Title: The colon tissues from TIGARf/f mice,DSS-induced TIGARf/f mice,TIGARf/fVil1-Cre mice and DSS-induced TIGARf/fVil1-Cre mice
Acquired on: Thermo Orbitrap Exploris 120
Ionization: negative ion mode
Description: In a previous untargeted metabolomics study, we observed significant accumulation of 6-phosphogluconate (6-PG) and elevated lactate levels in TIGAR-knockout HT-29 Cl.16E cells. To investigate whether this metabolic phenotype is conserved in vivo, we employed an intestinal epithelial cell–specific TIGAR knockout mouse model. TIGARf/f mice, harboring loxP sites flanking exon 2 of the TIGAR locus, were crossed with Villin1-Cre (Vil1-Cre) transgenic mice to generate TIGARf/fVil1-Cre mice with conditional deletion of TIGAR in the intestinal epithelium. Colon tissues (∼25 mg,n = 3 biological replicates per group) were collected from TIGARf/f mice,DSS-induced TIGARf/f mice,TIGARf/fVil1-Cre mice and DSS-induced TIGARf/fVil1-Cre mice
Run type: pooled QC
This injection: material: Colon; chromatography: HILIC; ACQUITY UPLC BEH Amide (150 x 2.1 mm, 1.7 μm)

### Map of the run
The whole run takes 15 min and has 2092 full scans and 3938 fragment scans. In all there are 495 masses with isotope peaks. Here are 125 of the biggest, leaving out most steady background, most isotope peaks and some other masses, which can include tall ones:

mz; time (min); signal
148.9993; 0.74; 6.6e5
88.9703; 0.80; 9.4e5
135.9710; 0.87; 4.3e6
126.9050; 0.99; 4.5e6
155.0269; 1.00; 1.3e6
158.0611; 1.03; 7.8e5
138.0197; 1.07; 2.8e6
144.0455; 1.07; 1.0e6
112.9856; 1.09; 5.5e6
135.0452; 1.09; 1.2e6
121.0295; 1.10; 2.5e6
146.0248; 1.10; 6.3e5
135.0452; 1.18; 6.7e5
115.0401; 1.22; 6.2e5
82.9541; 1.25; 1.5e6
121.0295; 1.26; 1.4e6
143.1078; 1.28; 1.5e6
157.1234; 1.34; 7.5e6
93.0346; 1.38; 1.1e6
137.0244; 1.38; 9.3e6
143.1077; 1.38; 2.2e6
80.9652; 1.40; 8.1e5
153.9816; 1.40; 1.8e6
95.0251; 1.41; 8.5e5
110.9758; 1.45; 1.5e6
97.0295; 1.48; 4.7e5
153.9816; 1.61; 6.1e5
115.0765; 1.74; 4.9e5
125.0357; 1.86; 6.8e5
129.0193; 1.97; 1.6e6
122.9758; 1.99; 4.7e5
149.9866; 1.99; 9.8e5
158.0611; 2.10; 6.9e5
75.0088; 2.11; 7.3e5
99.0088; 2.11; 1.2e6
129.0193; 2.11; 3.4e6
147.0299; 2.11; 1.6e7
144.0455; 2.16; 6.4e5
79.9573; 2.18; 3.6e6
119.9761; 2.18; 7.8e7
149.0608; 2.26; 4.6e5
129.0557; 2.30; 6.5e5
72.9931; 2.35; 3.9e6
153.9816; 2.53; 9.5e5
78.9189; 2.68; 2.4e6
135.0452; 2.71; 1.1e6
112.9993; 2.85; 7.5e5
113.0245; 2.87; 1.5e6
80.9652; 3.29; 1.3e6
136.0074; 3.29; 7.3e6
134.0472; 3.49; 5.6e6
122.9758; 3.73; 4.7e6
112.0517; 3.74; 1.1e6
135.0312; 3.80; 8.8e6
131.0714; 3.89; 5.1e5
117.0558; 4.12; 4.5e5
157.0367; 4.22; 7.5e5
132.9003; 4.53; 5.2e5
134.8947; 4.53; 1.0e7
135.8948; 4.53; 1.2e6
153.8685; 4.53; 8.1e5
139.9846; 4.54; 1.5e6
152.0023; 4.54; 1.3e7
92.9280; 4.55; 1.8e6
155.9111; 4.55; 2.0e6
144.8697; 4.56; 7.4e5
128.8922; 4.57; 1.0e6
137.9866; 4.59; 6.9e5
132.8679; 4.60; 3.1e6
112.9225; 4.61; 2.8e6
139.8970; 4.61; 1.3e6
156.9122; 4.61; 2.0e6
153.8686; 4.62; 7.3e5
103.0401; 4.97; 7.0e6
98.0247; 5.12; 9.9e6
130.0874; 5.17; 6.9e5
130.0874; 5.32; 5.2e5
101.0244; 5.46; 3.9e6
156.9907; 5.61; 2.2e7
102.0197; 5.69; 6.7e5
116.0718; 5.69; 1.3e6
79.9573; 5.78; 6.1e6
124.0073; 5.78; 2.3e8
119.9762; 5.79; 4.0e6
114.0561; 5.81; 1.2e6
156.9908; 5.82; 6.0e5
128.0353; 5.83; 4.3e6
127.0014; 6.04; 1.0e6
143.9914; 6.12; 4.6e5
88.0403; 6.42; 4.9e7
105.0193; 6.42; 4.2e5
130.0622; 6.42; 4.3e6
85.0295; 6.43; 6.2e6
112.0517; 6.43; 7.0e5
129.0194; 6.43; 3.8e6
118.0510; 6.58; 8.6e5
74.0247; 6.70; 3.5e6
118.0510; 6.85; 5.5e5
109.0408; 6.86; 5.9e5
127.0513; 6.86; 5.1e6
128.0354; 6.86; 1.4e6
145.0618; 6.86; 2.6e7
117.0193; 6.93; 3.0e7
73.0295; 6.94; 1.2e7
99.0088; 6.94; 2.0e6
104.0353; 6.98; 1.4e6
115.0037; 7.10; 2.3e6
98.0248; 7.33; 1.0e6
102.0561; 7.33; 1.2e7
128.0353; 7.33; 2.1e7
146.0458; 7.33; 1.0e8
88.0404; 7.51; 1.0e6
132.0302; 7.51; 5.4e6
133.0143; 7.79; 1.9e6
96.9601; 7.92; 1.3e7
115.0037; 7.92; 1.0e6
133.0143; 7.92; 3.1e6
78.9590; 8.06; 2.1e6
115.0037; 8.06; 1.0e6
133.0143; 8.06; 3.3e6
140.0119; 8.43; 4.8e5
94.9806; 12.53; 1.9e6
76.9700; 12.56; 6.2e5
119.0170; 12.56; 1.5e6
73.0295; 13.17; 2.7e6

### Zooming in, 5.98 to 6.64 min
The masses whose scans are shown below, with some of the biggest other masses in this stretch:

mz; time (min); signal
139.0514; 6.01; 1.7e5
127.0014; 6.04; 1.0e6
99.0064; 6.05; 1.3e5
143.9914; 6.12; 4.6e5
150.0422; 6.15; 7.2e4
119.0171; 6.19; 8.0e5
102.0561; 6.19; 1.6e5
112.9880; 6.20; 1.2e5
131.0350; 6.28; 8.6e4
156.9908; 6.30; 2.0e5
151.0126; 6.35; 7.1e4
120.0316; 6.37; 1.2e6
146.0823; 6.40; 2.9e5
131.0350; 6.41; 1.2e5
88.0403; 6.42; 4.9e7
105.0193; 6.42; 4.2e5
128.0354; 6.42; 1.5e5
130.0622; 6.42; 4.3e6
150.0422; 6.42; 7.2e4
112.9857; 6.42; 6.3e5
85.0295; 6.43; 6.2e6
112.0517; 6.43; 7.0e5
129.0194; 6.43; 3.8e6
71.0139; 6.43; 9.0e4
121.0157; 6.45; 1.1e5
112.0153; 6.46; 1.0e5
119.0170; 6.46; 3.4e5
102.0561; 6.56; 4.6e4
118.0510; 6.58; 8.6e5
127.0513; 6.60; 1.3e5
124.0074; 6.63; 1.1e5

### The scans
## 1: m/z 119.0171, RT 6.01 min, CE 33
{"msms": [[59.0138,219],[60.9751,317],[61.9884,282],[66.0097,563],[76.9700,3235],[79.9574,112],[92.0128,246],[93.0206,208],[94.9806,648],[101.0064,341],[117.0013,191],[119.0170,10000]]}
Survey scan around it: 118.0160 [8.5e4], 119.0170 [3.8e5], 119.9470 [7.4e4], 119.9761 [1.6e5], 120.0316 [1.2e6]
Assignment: Reads as inorganic or metal-containing ion. A better scan would help confirm this. Confidence 0.78.

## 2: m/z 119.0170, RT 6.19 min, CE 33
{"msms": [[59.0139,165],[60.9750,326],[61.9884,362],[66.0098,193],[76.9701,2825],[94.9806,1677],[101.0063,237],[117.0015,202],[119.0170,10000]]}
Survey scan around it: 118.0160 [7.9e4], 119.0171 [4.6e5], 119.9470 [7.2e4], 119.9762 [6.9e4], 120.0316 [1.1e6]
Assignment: Reads as inorganic or metal-containing ion. Confidence 0.80.

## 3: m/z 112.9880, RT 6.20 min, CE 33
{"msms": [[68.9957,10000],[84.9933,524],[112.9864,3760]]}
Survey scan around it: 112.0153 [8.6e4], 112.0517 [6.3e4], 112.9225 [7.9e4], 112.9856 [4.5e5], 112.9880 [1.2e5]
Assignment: C4HO4-; most likely C4H2O4 as [M-H]-. No structure assigned.

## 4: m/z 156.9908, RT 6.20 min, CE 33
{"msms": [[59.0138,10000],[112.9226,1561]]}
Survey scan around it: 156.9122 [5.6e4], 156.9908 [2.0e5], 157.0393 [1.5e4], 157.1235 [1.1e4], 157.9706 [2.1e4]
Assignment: Precursor loses H3PO4 to 59.0138. Small ions: 59.0138 C2H3O2-. Formula: undetermined. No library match.

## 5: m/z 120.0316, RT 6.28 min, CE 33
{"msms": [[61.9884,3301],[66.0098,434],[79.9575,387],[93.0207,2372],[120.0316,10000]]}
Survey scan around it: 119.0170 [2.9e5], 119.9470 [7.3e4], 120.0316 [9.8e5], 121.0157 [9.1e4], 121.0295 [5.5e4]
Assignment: Ion formula C4H2N5-; adduct and structure open.

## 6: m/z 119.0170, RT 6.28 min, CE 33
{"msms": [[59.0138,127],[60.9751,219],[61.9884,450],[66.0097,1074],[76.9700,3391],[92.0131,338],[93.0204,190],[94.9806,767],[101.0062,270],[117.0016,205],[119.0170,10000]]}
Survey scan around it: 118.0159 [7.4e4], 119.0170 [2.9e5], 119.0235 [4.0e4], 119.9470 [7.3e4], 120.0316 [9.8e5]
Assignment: Reads as inorganic or metal-containing ion. A better scan would help confirm this. Confidence 0.78.

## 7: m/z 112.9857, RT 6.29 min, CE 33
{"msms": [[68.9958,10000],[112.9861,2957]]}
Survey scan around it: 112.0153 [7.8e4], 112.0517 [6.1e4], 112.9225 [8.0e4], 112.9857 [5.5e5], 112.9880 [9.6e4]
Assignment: Tentatively Trifluoroacetic acid, O=C(O)C(F)(F)F (C2HF3O2, [M-H]-). Confidence 0.57.
Annotated peaks: 68.9958 CF3- | 112.9861 precursor
Structure candidates for C2HF3O2 [M-H]-, most likely first: Trifluoroacetic acid, O=C(O)C(F)(F)F (0.57) | not listed (0.43)

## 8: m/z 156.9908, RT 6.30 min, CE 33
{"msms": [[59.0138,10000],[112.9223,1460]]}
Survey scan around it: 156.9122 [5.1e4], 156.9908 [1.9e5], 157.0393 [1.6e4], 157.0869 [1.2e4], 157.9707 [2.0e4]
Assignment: Precursor loses H3PO4 to 59.0138. Small ions: 59.0138 C2H3O2-. Formula: undetermined. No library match.

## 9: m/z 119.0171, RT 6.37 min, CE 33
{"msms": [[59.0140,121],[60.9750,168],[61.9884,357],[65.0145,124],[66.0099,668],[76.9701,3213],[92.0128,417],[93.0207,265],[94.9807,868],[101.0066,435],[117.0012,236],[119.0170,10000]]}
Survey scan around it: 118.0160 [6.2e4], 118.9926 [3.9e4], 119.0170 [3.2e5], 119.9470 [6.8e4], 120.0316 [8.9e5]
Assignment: Reads as inorganic or metal-containing ion. Confidence 0.80.

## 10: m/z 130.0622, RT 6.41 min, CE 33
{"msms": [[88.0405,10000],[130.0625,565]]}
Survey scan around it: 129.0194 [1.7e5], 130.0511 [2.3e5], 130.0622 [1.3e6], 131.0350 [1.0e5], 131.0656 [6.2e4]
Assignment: C4H8N3O2-; most likely C4H9N3O2 as [M-H]-. No structure assigned. Confidence 0.96.
Annotated peaks: 88.0405 C3H6NO2- | 130.0625 precursor
Structure candidates for C4H9N3O2 [M-H]-, most likely first: Creatine, CN(CC(=O)O)C(=N)N (0.22) | 2-carbamimidamidopropanoic acid, CC(NC(=N)N)C(=O)O (0.09) | not listed (0.69)

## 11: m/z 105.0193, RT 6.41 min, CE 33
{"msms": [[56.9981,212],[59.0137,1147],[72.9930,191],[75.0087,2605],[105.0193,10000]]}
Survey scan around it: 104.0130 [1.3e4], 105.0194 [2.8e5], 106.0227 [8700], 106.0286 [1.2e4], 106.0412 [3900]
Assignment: Ion formula C3H5O4-; adduct and structure open. Confidence 0.99.
Annotated peaks: 56.9981 C2HO2- | 59.0137 C2H3O2- | 72.9930 C2HO3- | 75.0087 C2H3O3- | 105.0193 precursor

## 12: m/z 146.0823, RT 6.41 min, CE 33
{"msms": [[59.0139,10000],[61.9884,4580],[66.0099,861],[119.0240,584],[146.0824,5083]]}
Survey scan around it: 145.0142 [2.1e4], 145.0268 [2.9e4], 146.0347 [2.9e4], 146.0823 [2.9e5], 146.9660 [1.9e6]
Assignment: Ion formula C6H12NO3-; adduct and structure open. Confidence 0.99.
Annotated peaks: 59.0139 C2H3O2- | 146.0824 precursor

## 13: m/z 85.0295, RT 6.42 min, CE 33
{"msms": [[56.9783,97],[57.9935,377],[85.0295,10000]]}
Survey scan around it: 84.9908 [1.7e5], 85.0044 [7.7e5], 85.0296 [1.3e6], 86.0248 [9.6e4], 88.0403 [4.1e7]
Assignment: Ion formula C4H5O2-; adduct and structure open. May be an in-source fragment.

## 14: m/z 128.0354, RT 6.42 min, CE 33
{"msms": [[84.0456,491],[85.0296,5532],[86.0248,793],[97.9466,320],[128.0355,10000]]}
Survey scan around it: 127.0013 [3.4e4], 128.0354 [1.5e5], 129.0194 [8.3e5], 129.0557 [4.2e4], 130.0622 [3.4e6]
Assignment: Ion formula C5H6NO3-; adduct and structure open. Confidence 1.00.
Annotated peaks: 84.0456 C4H6NO- | 85.0296 C4H5O2- | 86.0248 C3H4NO2- | 128.0355 precursor

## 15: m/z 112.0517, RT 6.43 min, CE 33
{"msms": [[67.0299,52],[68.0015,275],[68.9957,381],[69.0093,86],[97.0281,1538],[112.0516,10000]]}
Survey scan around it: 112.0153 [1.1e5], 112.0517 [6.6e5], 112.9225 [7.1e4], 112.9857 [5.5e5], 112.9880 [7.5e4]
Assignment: Tentatively Creatinine, CN1CC(=O)NC1=N (C4H7N3O, [M-H]-). Confidence 0.63.
Annotated peaks: 68.0015 C2N2O-• | 69.0093 C2HN2O- | 97.0281 C3H3N3O-• | 112.0516 precursor
Structure candidates for C4H7N3O [M-H]-, most likely first: Creatinine, CN1CC(=O)NC1=N (0.63) | not listed (0.37)

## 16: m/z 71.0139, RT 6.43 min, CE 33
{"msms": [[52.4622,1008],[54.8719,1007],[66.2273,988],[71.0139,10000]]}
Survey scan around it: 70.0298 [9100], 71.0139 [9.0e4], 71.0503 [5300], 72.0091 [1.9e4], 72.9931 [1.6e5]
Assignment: Ion formula C3H3O2-; adduct and structure open. May be an in-source fragment.

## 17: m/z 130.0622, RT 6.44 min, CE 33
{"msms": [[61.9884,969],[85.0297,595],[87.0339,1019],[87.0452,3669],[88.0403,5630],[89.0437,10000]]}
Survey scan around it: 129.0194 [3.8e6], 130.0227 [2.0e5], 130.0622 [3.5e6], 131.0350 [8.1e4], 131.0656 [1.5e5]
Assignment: C4H8N3O2-; most likely C4H9N3O2 as [M-H]-. No structure assigned.

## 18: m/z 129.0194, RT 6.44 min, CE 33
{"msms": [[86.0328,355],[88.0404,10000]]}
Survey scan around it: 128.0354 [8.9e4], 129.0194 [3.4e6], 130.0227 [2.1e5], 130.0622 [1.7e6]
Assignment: Tentative composition C5H5O4-. Much of the strong signal is not assigned to this ion.

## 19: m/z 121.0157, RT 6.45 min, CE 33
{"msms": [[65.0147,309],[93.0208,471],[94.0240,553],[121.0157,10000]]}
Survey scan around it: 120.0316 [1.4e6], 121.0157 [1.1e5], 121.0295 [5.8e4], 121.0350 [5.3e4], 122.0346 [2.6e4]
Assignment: Tentative composition C4HN4O-. Confidence 0.73. The spectrum may be mixed.
Annotated peaks: 65.0147 C3HN2- | 121.0157 precursor

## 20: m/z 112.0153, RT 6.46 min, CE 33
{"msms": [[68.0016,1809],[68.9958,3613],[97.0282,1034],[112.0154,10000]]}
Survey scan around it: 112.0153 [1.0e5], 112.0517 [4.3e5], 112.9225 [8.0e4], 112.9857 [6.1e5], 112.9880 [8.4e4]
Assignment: Tentative composition C3H2N3O2-. The spectrum may be mixed.

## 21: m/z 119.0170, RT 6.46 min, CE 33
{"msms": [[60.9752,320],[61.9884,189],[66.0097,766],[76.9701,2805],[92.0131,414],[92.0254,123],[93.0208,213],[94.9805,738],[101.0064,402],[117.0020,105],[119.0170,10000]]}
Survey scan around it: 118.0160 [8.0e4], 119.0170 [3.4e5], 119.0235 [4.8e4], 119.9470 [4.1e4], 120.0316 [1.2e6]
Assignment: Reads as inorganic or metal-containing ion. Confidence 0.80.

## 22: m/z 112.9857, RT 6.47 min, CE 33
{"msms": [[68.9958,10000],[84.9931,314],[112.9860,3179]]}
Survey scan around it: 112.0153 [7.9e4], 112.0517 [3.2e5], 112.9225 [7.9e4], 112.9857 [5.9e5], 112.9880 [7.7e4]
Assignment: Tentatively Trifluoroacetic acid, O=C(O)C(F)(F)F (C2HF3O2, [M-H]-). Confidence 0.57.
Annotated peaks: 68.9958 CF3- | 112.9860 precursor
Structure candidates for C2HF3O2 [M-H]-, most likely first: Trifluoroacetic acid, O=C(O)C(F)(F)F (0.57) | not listed (0.43)

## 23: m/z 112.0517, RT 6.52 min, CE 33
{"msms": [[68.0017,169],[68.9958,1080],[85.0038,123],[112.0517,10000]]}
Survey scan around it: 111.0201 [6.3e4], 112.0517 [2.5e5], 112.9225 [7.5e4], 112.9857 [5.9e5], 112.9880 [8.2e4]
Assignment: C4H6N3O-; most likely C4H7N3O as [M-H]-. No structure assigned.

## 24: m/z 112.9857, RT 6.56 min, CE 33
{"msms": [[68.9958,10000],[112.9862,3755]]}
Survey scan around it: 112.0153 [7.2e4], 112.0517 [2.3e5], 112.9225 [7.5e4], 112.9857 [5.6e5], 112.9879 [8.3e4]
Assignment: Tentatively Trifluoroacetic acid, O=C(O)C(F)(F)F (C2HF3O2, [M-H]-). Confidence 0.57.
Annotated peaks: 68.9958 CF3- | 112.9862 precursor
Structure candidates for C2HF3O2 [M-H]-, most likely first: Trifluoroacetic acid, O=C(O)C(F)(F)F (0.57) | not listed (0.43)

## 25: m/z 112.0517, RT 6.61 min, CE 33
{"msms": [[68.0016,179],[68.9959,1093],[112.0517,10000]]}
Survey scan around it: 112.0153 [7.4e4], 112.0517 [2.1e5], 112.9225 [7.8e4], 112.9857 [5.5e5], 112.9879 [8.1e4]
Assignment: Tentative composition C4H6N3O-.

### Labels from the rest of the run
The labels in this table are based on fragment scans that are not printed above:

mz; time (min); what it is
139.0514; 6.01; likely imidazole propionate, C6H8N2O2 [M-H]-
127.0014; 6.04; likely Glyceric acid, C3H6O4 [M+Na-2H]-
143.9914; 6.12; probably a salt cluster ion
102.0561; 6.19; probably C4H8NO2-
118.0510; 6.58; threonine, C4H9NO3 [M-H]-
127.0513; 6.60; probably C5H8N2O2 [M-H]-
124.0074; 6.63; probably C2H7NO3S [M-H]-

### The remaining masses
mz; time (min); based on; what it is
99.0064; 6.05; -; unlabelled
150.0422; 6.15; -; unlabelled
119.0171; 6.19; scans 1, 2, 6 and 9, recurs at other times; probably an inorganic or metal-containing ion (perhaps background, or a peak's tail)
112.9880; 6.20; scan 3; probably C4H2O4 [M-H]-
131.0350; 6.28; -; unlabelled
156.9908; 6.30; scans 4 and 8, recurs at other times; unlabelled (perhaps background, or a peak's tail)
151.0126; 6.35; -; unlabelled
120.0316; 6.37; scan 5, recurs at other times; probably C4H2N5- (perhaps background, or a peak's tail)
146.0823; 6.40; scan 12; C6H12NO3-
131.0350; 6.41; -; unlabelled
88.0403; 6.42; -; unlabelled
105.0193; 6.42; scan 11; C3H5O4-
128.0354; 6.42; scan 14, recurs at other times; C5H6NO3- (perhaps background, or a peak's tail)
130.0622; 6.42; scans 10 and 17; probably C4H9N3O2 [M-H]-
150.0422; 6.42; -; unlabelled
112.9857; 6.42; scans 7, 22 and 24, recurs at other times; tentatively Trifluoroacetic acid, C2HF3O2 [M-H]-, usually a lab contaminant (perhaps background, or a peak's tail)
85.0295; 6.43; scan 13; probably C4H5O2-
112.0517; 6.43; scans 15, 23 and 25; tentatively Creatinine, C4H7N3O [M-H]-
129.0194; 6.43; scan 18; tentatively C5H5O4- (the spectrum may be mixed)
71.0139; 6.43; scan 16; probably C3H3O2-
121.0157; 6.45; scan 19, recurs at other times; tentatively C4HN4O- (the spectrum may be mixed) (perhaps background, or a peak's tail)
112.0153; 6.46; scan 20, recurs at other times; tentatively C3H2N3O2- (the spectrum may be mixed) (perhaps background, or a peak's tail)
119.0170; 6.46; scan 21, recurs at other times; probably an inorganic or metal-containing ion (perhaps background, or a peak's tail)
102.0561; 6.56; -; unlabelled